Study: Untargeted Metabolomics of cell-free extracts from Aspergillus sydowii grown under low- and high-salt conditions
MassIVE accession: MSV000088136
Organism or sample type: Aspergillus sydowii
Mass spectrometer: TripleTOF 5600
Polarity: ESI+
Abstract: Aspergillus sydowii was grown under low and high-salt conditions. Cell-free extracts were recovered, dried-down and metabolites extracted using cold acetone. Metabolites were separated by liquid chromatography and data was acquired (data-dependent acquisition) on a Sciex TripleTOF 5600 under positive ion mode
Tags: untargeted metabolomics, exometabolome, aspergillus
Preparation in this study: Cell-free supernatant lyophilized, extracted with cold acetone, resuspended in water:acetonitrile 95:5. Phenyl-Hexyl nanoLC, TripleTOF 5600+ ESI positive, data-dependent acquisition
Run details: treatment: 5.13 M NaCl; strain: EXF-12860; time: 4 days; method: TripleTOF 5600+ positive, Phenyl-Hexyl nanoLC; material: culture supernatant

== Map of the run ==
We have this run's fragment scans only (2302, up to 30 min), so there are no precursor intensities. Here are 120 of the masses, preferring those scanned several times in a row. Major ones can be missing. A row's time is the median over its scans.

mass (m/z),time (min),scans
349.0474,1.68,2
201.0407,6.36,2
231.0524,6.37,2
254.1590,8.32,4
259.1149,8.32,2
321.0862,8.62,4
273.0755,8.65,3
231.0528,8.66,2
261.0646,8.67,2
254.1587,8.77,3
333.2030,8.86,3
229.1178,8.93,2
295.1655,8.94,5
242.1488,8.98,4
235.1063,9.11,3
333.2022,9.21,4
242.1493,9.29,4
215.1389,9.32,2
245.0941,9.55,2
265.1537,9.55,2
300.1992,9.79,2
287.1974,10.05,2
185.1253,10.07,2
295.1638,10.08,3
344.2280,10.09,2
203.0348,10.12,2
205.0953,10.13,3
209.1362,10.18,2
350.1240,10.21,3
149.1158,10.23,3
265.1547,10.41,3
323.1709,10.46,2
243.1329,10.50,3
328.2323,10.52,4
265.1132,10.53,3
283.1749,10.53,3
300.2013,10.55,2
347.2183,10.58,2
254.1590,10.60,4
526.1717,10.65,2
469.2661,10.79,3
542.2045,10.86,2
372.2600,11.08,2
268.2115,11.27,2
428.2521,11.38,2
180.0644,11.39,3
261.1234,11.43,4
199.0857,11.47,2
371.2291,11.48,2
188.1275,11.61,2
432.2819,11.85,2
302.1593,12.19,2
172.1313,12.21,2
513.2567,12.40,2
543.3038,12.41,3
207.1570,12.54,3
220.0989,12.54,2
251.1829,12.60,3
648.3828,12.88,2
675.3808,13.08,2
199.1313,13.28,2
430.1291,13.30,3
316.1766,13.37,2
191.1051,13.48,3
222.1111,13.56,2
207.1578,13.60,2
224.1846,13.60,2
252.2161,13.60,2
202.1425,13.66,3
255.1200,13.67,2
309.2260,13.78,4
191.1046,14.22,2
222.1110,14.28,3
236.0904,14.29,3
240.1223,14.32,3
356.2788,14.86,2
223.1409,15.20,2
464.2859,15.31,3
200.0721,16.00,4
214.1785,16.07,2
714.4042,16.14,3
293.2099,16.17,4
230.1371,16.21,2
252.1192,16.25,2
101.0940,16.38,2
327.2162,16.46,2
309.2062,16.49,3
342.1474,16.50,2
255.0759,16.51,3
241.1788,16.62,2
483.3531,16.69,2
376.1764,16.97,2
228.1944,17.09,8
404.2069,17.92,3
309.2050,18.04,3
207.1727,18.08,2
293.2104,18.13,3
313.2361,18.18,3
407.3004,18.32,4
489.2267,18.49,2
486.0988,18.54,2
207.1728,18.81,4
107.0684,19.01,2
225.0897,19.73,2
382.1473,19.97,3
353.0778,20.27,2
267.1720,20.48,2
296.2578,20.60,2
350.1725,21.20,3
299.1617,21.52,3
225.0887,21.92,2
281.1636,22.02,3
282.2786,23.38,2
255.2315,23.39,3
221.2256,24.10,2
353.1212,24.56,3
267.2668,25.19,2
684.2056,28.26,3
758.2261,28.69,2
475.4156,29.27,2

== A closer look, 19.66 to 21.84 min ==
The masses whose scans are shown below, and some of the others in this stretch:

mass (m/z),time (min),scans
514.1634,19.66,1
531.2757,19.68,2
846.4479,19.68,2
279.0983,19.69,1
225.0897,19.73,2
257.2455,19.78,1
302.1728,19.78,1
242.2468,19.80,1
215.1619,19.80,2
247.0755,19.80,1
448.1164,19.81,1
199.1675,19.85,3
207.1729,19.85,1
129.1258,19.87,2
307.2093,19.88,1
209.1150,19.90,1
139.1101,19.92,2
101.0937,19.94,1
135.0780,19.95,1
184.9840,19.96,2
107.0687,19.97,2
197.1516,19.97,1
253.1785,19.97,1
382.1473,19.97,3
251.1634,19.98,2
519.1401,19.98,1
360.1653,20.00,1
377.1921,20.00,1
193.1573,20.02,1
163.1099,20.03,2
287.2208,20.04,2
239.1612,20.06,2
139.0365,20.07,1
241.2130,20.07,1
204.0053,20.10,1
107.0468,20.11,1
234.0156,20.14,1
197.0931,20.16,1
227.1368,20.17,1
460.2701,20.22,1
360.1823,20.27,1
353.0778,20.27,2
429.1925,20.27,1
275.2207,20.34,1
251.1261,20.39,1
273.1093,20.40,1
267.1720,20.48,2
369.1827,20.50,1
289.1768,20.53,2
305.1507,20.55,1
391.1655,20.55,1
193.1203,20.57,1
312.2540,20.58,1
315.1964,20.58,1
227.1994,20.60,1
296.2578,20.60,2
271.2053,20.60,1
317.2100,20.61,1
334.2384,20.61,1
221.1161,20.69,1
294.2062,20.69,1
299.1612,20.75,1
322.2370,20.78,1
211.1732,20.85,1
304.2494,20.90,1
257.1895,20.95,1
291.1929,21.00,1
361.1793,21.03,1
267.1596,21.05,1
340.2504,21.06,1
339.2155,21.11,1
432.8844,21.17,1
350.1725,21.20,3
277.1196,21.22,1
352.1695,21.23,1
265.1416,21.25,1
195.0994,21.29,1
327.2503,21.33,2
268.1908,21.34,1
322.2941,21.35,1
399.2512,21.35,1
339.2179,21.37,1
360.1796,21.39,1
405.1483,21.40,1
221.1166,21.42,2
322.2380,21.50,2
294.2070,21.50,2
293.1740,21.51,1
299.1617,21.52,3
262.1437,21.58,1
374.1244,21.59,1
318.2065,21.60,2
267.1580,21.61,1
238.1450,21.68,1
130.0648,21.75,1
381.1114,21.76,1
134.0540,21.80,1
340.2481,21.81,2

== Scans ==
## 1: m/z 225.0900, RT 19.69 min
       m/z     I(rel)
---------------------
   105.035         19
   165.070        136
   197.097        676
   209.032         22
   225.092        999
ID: Composition C15H13O2+; not identified further. Confidence 1.00.
Chance of each structure for C15H14O3 [M+H-H2O]+:
methyl 2-hydroxy-2,2-diphenylacetate, COC(=O)C(O)(c1ccccc1)c1ccccc1 (49%)
other (51%)
Peaks:
m/z 165.070 C13H9+ loss of C2H4O2
m/z 197.097 C14H13O+ loss of CO
m/z 225.092 C15H13O2+ (precursor)

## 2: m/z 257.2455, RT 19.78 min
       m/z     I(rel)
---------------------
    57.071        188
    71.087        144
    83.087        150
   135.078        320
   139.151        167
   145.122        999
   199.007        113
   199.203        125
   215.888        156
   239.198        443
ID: Ion formula probably C16H33O2+. Confidence 0.68.
Chance of each structure for C16H32O2 [M+H]+:
Octyl octanoate, CCCCCCCCOC(=O)CCCCCCC (33%)
Butyl laurate, CCCCCCCCCCCC(=O)OCCCC (6%)
6-methylheptyl octanoate, CCCCCCCC(=O)OCCCCCC(C)C (5%)
Methyl pentadecanoate, CCCCCCCCCCCCCCC(=O)OC (4%)
other (52%)
Peaks:
m/z 57.071 C4H9+
m/z 71.087 C5H11+ loss of C11H22O2
m/z 83.087 C6H11+ loss of C10H22O2
m/z 145.122 C8H17O2+ loss of C8H16

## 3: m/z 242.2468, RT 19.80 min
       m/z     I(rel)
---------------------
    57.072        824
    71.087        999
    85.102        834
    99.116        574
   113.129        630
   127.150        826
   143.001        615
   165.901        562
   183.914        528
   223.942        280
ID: Ion formula probably C15H32NO+.

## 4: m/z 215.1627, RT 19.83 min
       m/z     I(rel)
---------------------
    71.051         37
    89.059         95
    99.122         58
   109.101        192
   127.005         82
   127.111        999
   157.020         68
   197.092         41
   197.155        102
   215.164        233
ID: C12H23O3+; most likely C12H22O3 as [M+H]+. No structure assigned. Confidence 0.74.
Chance of each structure for C12H22O3 [M+H]+:
(3-methyloxiran-2-yl)methyl octanoate, CCCCCCCC(=O)OCC1OC1C (19%)
CCCCCCCC(=O)OCC=CCO (in silico) (3%)
other (78%)
Peaks:
m/z 109.101 C8H13+ loss of C4H10O3
m/z 127.111 C8H15O+ loss of C4H8O2
m/z 197.155 C12H21O2+ loss of H2O
m/z 215.164 C12H23O3+ (precursor)

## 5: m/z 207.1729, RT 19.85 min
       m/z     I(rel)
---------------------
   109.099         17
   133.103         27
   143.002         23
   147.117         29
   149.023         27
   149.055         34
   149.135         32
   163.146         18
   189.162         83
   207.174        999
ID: Ion formula probably C14H23O+.

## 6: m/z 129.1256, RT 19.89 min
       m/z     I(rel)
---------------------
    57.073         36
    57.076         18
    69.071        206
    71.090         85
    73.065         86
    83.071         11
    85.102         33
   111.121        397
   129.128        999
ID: Composition C8H17O+; not identified further.

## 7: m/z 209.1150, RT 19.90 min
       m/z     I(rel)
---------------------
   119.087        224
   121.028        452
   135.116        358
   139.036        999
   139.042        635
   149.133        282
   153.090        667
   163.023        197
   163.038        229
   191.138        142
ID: Ion formula probably C10H18NaO3+. The call may need more than this one scan. Confidence 0.58.
Peaks:
m/z 119.087 C9H11+
m/z 139.036 C5H8NaO3+ loss of C5H10

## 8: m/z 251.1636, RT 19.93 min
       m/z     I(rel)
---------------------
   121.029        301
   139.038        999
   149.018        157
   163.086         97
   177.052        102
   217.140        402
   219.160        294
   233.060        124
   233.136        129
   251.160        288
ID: C15H23O3+; most likely C15H22O3 as [M+H]+. No structure assigned. Confidence 0.88.
Chance of each structure for C15H22O3 [M+H]+:
2-Ethylhexyl salicylate, CCCCC(CC)COC(=O)c1ccccc1O (41%)
Octylparaben, CCCCCCCCOC(=O)c1ccc(O)cc1 (25%)
CCCCCCCCOc1ccc(C(=O)O)cc1 (6%)
2-Ethylhexylparaben, CCCCC(CC)COC(=O)c1ccc(O)cc1 (6%)
6-methylheptyl 4-hydroxybenzoate, CC(C)CCCCCOC(=O)c1ccc(O)cc1 (4%)
other (18%)
Peaks:
m/z 121.029 C7H5O2+ loss of C8H18O
m/z 139.038 C7H7O3+ loss of C8H16

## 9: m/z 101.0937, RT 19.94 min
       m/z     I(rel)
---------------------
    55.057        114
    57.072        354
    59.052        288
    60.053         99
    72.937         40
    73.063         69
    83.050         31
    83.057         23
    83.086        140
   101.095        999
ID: Ion formula probably C6H13O+.

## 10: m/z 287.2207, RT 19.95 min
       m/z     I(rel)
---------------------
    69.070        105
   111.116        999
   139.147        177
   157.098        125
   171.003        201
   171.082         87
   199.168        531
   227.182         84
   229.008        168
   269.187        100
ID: Tentatively 2,2,4-Trimethyl-1,3-pentadienol diisobutyrate, CC(C)C(=O)OCC(C)(C)C(OC(=O)C(C)C)C(C)C (C16H30O4, [M+H]+). Confidence 0.58.
Chance of each structure for C16H30O4 [M+H]+:
2,2,4-Trimethyl-1,3-pentadienol diisobutyrate, CC(C)C(=O)OCC(C)(C)C(OC(=O)C(C)C)C(C)C (58%)
2,4,4-trimethylpentane-1,3-diyl bis(2-methylpropanoate), CC(C)C(=O)OCC(C)C(OC(=O)C(C)C)C(C)(C)C (14%)
other (28%)
Peaks:
m/z 69.070 C5H9+
m/z 111.116 C8H15+ loss of C8H16O4
m/z 139.147 C10H19+ loss of C6H12O4
m/z 199.168 C12H23O2+ loss of C4H8O2

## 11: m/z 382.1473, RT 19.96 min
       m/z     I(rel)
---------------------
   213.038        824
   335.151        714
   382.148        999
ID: Ion formula probably C16H25NNaO8+. Confidence 0.64.

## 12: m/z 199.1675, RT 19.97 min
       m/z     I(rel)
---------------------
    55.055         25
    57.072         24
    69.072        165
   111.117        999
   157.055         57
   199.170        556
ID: C12H23O2+; most likely C12H22O2 as [M+H]+. No structure assigned. Confidence 0.76.
Chance of each structure:
1-Octen-3-yl butyrate, C=CC(CCCCC)OC(=O)CCC as [M+H]+ (7%)
CC(C)C(=O)OCC(C)(C)C(O)C(C)C as [M+H-H2O]+ (4%)
other (89%)
Peaks:
m/z 111.117 C8H15+ loss of C4H8O2
m/z 199.170 C12H23O2+ (precursor)

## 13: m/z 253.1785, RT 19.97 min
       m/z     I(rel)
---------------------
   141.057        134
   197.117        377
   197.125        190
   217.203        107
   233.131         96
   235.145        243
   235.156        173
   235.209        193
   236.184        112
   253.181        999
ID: Ion formula probably C15H25O3+. A better scan would help confirm this.

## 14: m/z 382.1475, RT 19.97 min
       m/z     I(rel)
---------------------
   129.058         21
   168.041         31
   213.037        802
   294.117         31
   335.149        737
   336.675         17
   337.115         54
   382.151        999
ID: Ion formula probably C16H25NNaO8+. Confidence 0.64.
Peaks:
m/z 213.037 C7H10NaO6+ loss of C9H15NO2
m/z 382.151 C16H25NNaO8+ (precursor)

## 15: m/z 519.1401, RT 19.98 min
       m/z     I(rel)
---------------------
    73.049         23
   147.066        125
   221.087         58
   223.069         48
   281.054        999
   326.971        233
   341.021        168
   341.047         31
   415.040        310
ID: Reads as siloxane background ion. Confidence 0.95.

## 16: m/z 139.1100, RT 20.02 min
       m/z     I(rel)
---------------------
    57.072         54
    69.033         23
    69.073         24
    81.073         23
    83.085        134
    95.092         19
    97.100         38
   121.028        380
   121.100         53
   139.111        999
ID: C9H15O+; most likely C9H14O as [M+H]+. No structure assigned.

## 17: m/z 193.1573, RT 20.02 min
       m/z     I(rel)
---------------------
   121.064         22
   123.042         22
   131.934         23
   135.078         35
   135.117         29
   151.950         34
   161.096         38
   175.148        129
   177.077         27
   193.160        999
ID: Ion formula probably C13H21O+. Confidence 0.79.
Chance of each structure for C13H20O [M+H]+:
1,4,4,7a-tetramethyl-2,4,5,7a-tetrahydro-1H-inden-2-ol, CC1C(O)C=C2C(C)(C)CC=CC21C (11%)
1,1,4a-trimethyl-2,3,4,5-tetrahydronaphthalen-2-ol, CC12CC=CC=C1C(C)(C)C(O)CC2 (6%)
1-methyl-6-propan-2-yl-1,2,3,3a,5,7a-hexahydroinden-4-one, CC(C)C1=CC2C(C)CCC2C(=O)C1 (5%)
1,7,7-trimethyl-3-propylidenebicyclo[2.2.1]heptan-2-one, CCC=C1C(=O)C2(C)CCC1C2(C)C (4%)
other (74%)
Peaks:
m/z 121.064 C8H9O+ loss of C5H12
m/z 135.117 C10H15+ loss of C3H6O
m/z 175.148 C13H19+ loss of H2O
m/z 193.160 C13H21O+ (precursor)

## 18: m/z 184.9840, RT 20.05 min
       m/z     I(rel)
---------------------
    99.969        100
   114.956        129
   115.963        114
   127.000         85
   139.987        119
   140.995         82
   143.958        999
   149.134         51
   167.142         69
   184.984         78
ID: Reads as inorganic or metal-containing ion. Confidence 0.80.

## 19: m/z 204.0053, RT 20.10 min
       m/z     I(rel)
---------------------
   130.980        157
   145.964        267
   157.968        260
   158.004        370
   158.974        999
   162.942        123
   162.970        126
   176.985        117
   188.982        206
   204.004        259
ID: Reads as inorganic or metal-containing ion. Confidence 0.80.

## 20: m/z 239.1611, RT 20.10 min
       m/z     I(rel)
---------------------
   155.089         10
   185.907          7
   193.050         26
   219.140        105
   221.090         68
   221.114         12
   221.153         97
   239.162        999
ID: Ion formula probably C12H24NaO3+. This ion alone may not settle the call.

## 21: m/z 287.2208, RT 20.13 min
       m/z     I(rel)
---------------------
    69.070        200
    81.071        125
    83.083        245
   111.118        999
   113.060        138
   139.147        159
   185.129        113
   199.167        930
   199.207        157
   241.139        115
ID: [M+H]+ of C16H30O4; probably 2,2,4-Trimethyl-1,3-pentadienol diisobutyrate, CC(C)C(=O)OCC(C)(C)C(OC(=O)C(C)C)C(C)C or a near isomer. Confidence 0.74. Likely class: Carboxylic acids and derivatives.
Chance of each structure for C16H30O4 [M+H]+:
2,2,4-Trimethyl-1,3-pentadienol diisobutyrate, CC(C)C(=O)OCC(C)(C)C(OC(=O)C(C)C)C(C)C (37%)
2,4,4-trimethylpentane-1,3-diyl bis(2-methylpropanoate), CC(C)C(=O)OCC(C)C(OC(=O)C(C)C)C(C)(C)C (6%)
(3-butanoyloxy-2,2,4-trimethylpentyl) butanoate, CCCC(=O)OCC(C)(C)C(OC(=O)CCC)C(C)C (4%)
other (53%)
Peaks:
m/z 69.070 C5H9+
m/z 81.071 C6H9+
m/z 111.118 C8H15+ loss of C8H16O4
m/z 113.060 C6H9O2+ loss of C10H22O2
m/z 139.147 C10H19+ loss of C6H12O4
m/z 199.207 C13H27O+ loss of C3H4O3

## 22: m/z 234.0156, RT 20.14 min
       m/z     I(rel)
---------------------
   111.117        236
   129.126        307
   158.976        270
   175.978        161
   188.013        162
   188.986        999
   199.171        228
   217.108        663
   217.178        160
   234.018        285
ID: Reads as inorganic or metal-containing ion. A better scan would help confirm this. Confidence 0.60.

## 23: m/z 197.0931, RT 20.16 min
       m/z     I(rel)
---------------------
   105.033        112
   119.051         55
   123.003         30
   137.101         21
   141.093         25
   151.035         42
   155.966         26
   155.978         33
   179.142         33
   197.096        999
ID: C14H13O+; most likely C14H12O as [M+H]+. No structure assigned.

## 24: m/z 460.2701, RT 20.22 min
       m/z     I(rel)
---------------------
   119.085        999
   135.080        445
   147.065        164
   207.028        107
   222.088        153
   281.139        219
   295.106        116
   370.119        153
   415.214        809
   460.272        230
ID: Ion formula probably C26H38NO6+. Confidence 0.59.
Peaks:
m/z 119.085 C9H11+
m/z 135.080 C9H11O+
m/z 147.065 C6H11O4+
m/z 207.028 C10H7O5+
m/z 281.139 C15H21O5+ loss of C11H17NO
m/z 415.214 C24H31O6+ loss of C2H7N
m/z 460.272 C26H38NO6+ (precursor)

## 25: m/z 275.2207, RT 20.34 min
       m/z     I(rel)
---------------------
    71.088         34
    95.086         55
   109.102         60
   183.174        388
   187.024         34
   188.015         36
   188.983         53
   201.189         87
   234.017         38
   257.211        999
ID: Likely the lipid MG 12:0 (C15H30O4, [M+H]+). Confidence 0.88.
Peaks:
m/z 95.086 C7H11+
m/z 109.102 C8H13+
m/z 183.174 C12H23O+ loss of C3H8O3
m/z 257.211 C15H29O3+ loss of H2O

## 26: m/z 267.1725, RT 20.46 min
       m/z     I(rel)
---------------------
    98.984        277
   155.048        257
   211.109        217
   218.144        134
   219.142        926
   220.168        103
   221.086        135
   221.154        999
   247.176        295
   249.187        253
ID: Composition C12H28O4P+; not identified further. Much of the strong signal is not assigned to this ion.

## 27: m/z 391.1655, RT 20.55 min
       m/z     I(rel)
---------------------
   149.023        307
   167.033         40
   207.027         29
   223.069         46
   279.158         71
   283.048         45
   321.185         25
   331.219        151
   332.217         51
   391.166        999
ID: Ion formula probably C21H24N2NaO4+. Confidence 0.86.
Peaks:
m/z 149.023 C8H5O3+
m/z 391.166 C21H24N2NaO4+ (precursor)

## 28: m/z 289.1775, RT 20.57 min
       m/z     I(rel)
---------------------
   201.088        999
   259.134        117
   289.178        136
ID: Ion formula probably C16H26NaO3+. This ion alone may not settle the call. Confidence 0.64.
Peaks:
m/z 201.088 C11H14NaO2+ loss of C5H12O
m/z 259.134 C14H20NaO3+ loss of C2H6
m/z 289.178 C16H26NaO3+ (precursor)

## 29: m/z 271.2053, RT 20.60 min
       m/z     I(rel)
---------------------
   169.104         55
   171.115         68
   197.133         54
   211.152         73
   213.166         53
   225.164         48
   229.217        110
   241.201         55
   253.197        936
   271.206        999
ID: Composition C19H27O+; not identified further. Confidence 0.98.
Chance of each structure:
Dehydroepiandrosterone, CC12CCC3C(CC=C4CC(O)CCC43C)C1CCC2=O as [M+H-H2O]+ (6%)
CC(C)c1ccc2c(c1)CCC1C3(CCCC21C)CO3 as [M+H]+ (4%)
other (90%)
Peaks:
m/z 171.115 C13H15+ loss of C6H12O
m/z 197.133 C15H17+ loss of C4H10O
m/z 213.166 C16H21+ loss of C3H6O
m/z 225.164 C17H21+ loss of C2H6O
m/z 253.197 C19H25+ loss of H2O
m/z 271.206 C19H27O+ (precursor)

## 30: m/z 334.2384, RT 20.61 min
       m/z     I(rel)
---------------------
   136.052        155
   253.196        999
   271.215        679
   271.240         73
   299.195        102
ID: Composition C20H32NO3+; not identified further. Confidence 0.91.
Peaks:
m/z 253.196 C19H25+

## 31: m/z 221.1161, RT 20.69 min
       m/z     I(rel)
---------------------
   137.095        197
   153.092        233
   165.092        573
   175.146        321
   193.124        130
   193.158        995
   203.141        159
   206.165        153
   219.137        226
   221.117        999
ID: Ion formula probably C13H17O3+. Possibly formed in the source.

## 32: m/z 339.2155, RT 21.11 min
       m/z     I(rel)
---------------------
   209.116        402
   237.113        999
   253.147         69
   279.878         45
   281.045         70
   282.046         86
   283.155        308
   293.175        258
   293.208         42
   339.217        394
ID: C19H31O5+; most likely C19H30O5 as [M+H]+. No structure assigned. Confidence 0.92.
Peaks:
m/z 209.116 C12H17O3+ loss of C7H14O2
m/z 237.113 C13H17O4+ loss of C6H14O
m/z 283.155 C15H23O5+ loss of C4H8
m/z 293.175 C17H25O4+ loss of C2H6O
m/z 339.217 C19H31O5+ (precursor)

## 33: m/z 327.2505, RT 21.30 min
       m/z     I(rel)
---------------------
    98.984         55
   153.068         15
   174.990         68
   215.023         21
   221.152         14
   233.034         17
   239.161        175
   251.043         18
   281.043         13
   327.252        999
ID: C17H36NaO4+; most likely C17H36O4 as [M+Na]+. No structure assigned. Confidence 0.91. Likely class: Organooxygen compounds. This ion alone may not settle the call.
Peaks:
m/z 239.161 C12H24NaO3+ loss of C5H12O
m/z 327.252 C17H36NaO4+ (precursor)

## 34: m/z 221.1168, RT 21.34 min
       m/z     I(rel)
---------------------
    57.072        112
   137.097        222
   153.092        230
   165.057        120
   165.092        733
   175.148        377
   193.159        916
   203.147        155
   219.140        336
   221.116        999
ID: Ion formula probably C13H17O3+.

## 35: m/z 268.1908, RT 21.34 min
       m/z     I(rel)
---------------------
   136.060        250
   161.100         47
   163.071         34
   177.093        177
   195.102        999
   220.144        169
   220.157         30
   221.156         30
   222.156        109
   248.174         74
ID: Composition C15H26NO3+; not identified further. Confidence 0.93.
Chance of each structure for C15H22O3 [M+NH4]+:
3,5-Di-Tert-Butyl-4-Hydroxybenzoic Acid, CC(C)(C)c1cc(C(=O)O)cc(C(C)(C)C)c1O (18%)
other (82%)
Peaks:
m/z 195.102 C11H15O3+ loss of C4H11N

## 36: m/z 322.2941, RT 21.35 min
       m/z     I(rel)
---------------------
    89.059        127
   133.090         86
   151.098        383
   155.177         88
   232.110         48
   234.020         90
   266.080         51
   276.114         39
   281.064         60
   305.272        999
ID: Comes out with scan 33, and the two masses fit one molecule, C17H36O4, as [M+Na]+ there and [M+NH4]+ here. [M+NH4]+ of C17H36O4; a weak lead is 2-[2-(2-undecoxyethoxy)ethoxy]ethanol, CCCCCCCCCCCOCCOCCOCCO or something close to it. Confidence 0.50. Likely class: Organooxygen compounds.
Chance of each structure for C17H36O4 [M+NH4]+:
2-[2-(2-undecoxyethoxy)ethoxy]ethanol, CCCCCCCCCCCOCCOCCOCCO (40%)
2-[2-[2-(9-methyldecoxy)ethoxy]ethoxy]ethanol, CC(C)CCCCCCCCOCCOCCOCCO (8%)
2-[2-[2-(8-methyldecoxy)ethoxy]ethoxy]ethanol, CCC(C)CCCCCCCOCCOCCOCCO (4%)
other (48%)
Peaks:
m/z 151.098 C6H15O4+ loss of C11H25N
m/z 305.272 C17H37O4+ loss of NH3

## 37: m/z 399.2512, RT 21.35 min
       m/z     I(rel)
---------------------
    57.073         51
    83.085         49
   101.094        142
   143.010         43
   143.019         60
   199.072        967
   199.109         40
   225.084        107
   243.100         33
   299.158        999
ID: Likely Tri(butoxyethyl)phosphate, CCCCOCCOP(=O)(OCCOCCCC)OCCOCCCC (C18H39O7P, [M+H]+). Confidence 0.89. Likely class: Organic phosphoric acids and derivatives.
Chance of each structure for C18H39O7P [M+H]+:
Tri(butoxyethyl)phosphate, CCCCOCCOP(=O)(OCCOCCCC)OCCOCCCC (89%)
other (11%)
Peaks:
m/z 83.085 C6H11+
m/z 101.094 C6H13O+ (*CCOCCCC)
m/z 143.010 C2H8O5P+
m/z 199.072 C6H16O5P+
m/z 199.109 C7H20O4P+

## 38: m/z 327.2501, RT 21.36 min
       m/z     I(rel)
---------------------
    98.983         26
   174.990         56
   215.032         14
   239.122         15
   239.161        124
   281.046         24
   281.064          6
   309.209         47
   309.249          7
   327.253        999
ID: Elutes with scan 36, and the two masses fit one molecule, C17H36O4, as [M+NH4]+ there and [M+Na]+ here. The ion is then C17H36NaO4+.

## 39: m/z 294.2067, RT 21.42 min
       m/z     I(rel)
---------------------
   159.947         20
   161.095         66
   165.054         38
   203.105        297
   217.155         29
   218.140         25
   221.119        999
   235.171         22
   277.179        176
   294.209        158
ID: Composition C17H28NO3+; not identified further. Confidence 1.00. Likely class: Benzene and substituted derivatives.
Peaks:
m/z 161.095 C11H13O+ loss of C6H15NO2
m/z 221.119 C13H17O3+ loss of C4H11N
m/z 277.179 C17H25O3+ loss of NH3
m/z 294.209 C17H28NO3+ (precursor)

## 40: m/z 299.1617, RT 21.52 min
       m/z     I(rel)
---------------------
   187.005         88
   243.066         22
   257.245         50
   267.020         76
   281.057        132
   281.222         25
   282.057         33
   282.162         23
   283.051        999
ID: Composition C17H24NaO3+; not identified further. This ion alone may not settle the call. Much of the strong signal is not assigned to this ion.

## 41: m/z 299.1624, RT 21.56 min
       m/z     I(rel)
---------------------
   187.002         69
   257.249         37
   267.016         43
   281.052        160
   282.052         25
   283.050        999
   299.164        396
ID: Composition C17H24NaO3+; not identified further. This ion alone may not settle the call. Much of the strong signal is not assigned to this ion.

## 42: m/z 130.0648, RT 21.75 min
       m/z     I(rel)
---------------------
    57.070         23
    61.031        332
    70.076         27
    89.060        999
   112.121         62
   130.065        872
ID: Ion formula probably C9H8N+.

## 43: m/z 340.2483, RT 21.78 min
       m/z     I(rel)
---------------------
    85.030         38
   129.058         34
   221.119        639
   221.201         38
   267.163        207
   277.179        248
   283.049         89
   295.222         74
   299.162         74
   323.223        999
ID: Ion formula probably C19H34NO4+. This ion alone may not settle the call. Confidence 0.85.
Peaks:
m/z 267.163 C15H23O4+ loss of C4H11N
m/z 277.179 C17H25O3+
m/z 323.223 C19H31O4+ loss of NH3

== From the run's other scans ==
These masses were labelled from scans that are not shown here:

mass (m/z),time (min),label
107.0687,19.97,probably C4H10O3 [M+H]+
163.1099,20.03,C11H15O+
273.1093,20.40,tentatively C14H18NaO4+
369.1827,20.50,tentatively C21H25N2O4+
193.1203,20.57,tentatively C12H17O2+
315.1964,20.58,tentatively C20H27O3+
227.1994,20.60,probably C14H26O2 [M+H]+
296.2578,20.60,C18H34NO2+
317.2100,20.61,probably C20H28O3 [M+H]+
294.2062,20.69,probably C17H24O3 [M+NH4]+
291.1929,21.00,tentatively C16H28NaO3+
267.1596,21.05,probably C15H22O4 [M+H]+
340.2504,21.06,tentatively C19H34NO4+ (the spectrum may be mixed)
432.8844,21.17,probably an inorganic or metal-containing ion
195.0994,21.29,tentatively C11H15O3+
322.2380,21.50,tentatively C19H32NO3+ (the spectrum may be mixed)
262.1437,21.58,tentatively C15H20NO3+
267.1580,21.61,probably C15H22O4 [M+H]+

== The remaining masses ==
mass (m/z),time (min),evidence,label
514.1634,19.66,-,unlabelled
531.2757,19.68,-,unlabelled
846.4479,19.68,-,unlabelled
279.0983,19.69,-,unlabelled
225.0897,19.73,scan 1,C15H13O2+
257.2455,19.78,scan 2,tentatively C16H33O2+
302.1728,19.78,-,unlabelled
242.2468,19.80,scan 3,tentatively C15H32NO+
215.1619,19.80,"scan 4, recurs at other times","probably C12H22O3 [M+H]+ (perhaps background, or a peak's tail)"
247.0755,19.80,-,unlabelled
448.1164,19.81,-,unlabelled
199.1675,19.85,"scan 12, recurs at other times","probably C12H22O2 [M+H]+ (perhaps background, or a peak's tail)"
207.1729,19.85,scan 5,tentatively C14H23O+
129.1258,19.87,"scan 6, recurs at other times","probably C8H17O+ (perhaps background, or a peak's tail)"
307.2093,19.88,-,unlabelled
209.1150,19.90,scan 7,tentatively C10H18NaO3+
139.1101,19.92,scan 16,probably C9H14O [M+H]+
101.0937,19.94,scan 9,tentatively C6H13O+
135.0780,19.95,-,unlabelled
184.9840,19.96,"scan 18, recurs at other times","probably an inorganic or metal-containing ion (perhaps background, or a peak's tail)"
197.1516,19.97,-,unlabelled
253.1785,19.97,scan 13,tentatively C15H25O3+
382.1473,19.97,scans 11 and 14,tentatively C16H25NNaO8+
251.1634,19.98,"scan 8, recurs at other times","probably C15H22O3 [M+H]+ (perhaps background, or a peak's tail)"
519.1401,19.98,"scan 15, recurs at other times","probably a siloxane background ion (perhaps background, or a peak's tail)"
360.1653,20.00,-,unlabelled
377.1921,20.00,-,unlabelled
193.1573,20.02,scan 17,tentatively C13H21O+
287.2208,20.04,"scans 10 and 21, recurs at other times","likely 2,2,4-Trimethyl-1,3-pentadienol diisobutyrate or an isomer, C16H30O4 [M+H]+, usually a lab contaminant (perhaps background, or a peak's tail)"
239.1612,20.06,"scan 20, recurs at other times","tentatively C12H24NaO3+ (perhaps background, or a peak's tail)"
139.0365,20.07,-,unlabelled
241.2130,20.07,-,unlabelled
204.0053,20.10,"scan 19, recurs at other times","probably an inorganic or metal-containing ion (perhaps background, or a peak's tail)"
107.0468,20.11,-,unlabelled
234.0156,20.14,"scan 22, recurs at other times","probably an inorganic or metal-containing ion (perhaps background, or a peak's tail)"
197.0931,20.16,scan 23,probably C14H12O [M+H]+
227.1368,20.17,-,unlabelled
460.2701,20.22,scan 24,tentatively C26H38NO6+
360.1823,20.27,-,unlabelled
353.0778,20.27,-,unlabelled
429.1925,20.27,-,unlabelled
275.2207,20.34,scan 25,"likely MG 12:0, C15H30O4 [M+H]+"
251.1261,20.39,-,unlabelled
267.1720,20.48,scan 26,probably C12H28O4P+ (the spectrum may be mixed)
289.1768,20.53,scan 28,tentatively C16H26NaO3+
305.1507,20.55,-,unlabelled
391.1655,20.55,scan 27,tentatively C21H24N2NaO4+
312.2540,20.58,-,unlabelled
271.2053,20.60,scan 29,C19H27O+
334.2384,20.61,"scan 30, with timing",probably [M+NH4]+ of the molecule that gives 317.2100 (C20H28O3)
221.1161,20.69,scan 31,tentatively C13H17O3+
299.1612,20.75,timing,probably [M+Na]+ of the molecule that gives 294.2062 (C17H24O3)
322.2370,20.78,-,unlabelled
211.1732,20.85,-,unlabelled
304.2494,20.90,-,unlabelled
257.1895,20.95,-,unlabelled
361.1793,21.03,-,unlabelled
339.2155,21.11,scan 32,probably C19H30O5 [M+H]+
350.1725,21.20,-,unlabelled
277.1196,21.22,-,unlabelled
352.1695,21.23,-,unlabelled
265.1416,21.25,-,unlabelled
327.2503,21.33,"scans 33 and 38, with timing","probably [M+Na]+ of the molecule that gives 322.2941 (tentatively 2-[2-(2-undecoxyethoxy)ethoxy]ethanol or an isomer), usually a lab contaminant"
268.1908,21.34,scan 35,C15H26NO3+
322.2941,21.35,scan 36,"tentatively 2-[2-(2-undecoxyethoxy)ethoxy]ethanol or an isomer, C17H36O4 [M+NH4]+, usually a lab contaminant"
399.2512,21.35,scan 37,"likely Tri(butoxyethyl)phosphate, C18H39O7P [M+H]+, usually a lab contaminant"
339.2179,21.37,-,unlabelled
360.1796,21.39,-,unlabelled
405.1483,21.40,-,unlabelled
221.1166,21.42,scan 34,tentatively C13H17O3+
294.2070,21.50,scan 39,C17H28NO3+
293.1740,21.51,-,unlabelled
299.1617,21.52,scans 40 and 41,probably C17H24NaO3+ (the spectrum may be mixed)
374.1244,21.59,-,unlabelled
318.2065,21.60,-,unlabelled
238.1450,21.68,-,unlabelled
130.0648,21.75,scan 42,tentatively C9H8N+
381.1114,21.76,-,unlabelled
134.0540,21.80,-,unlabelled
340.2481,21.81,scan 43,tentatively C19H34NO4+

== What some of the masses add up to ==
- At 20.61 min, 2 masses probably come from one molecule, C20H28O3: 317.2100 [M+H]+ and 334.2384 [M+NH4]+.
- At 20.69 min, 2 masses probably come from one molecule, C17H24O3: 294.2062 [M+NH4]+ and 299.1612 [M+Na]+.
- At 21.35 min, 2 masses probably come from one molecule, tentatively 2-[2-(2-undecoxyethoxy)ethoxy]ethanol or an isomer (C17H36O4), usually a lab contaminant: 322.2941 [M+NH4]+ and 327.2503 [M+Na]+.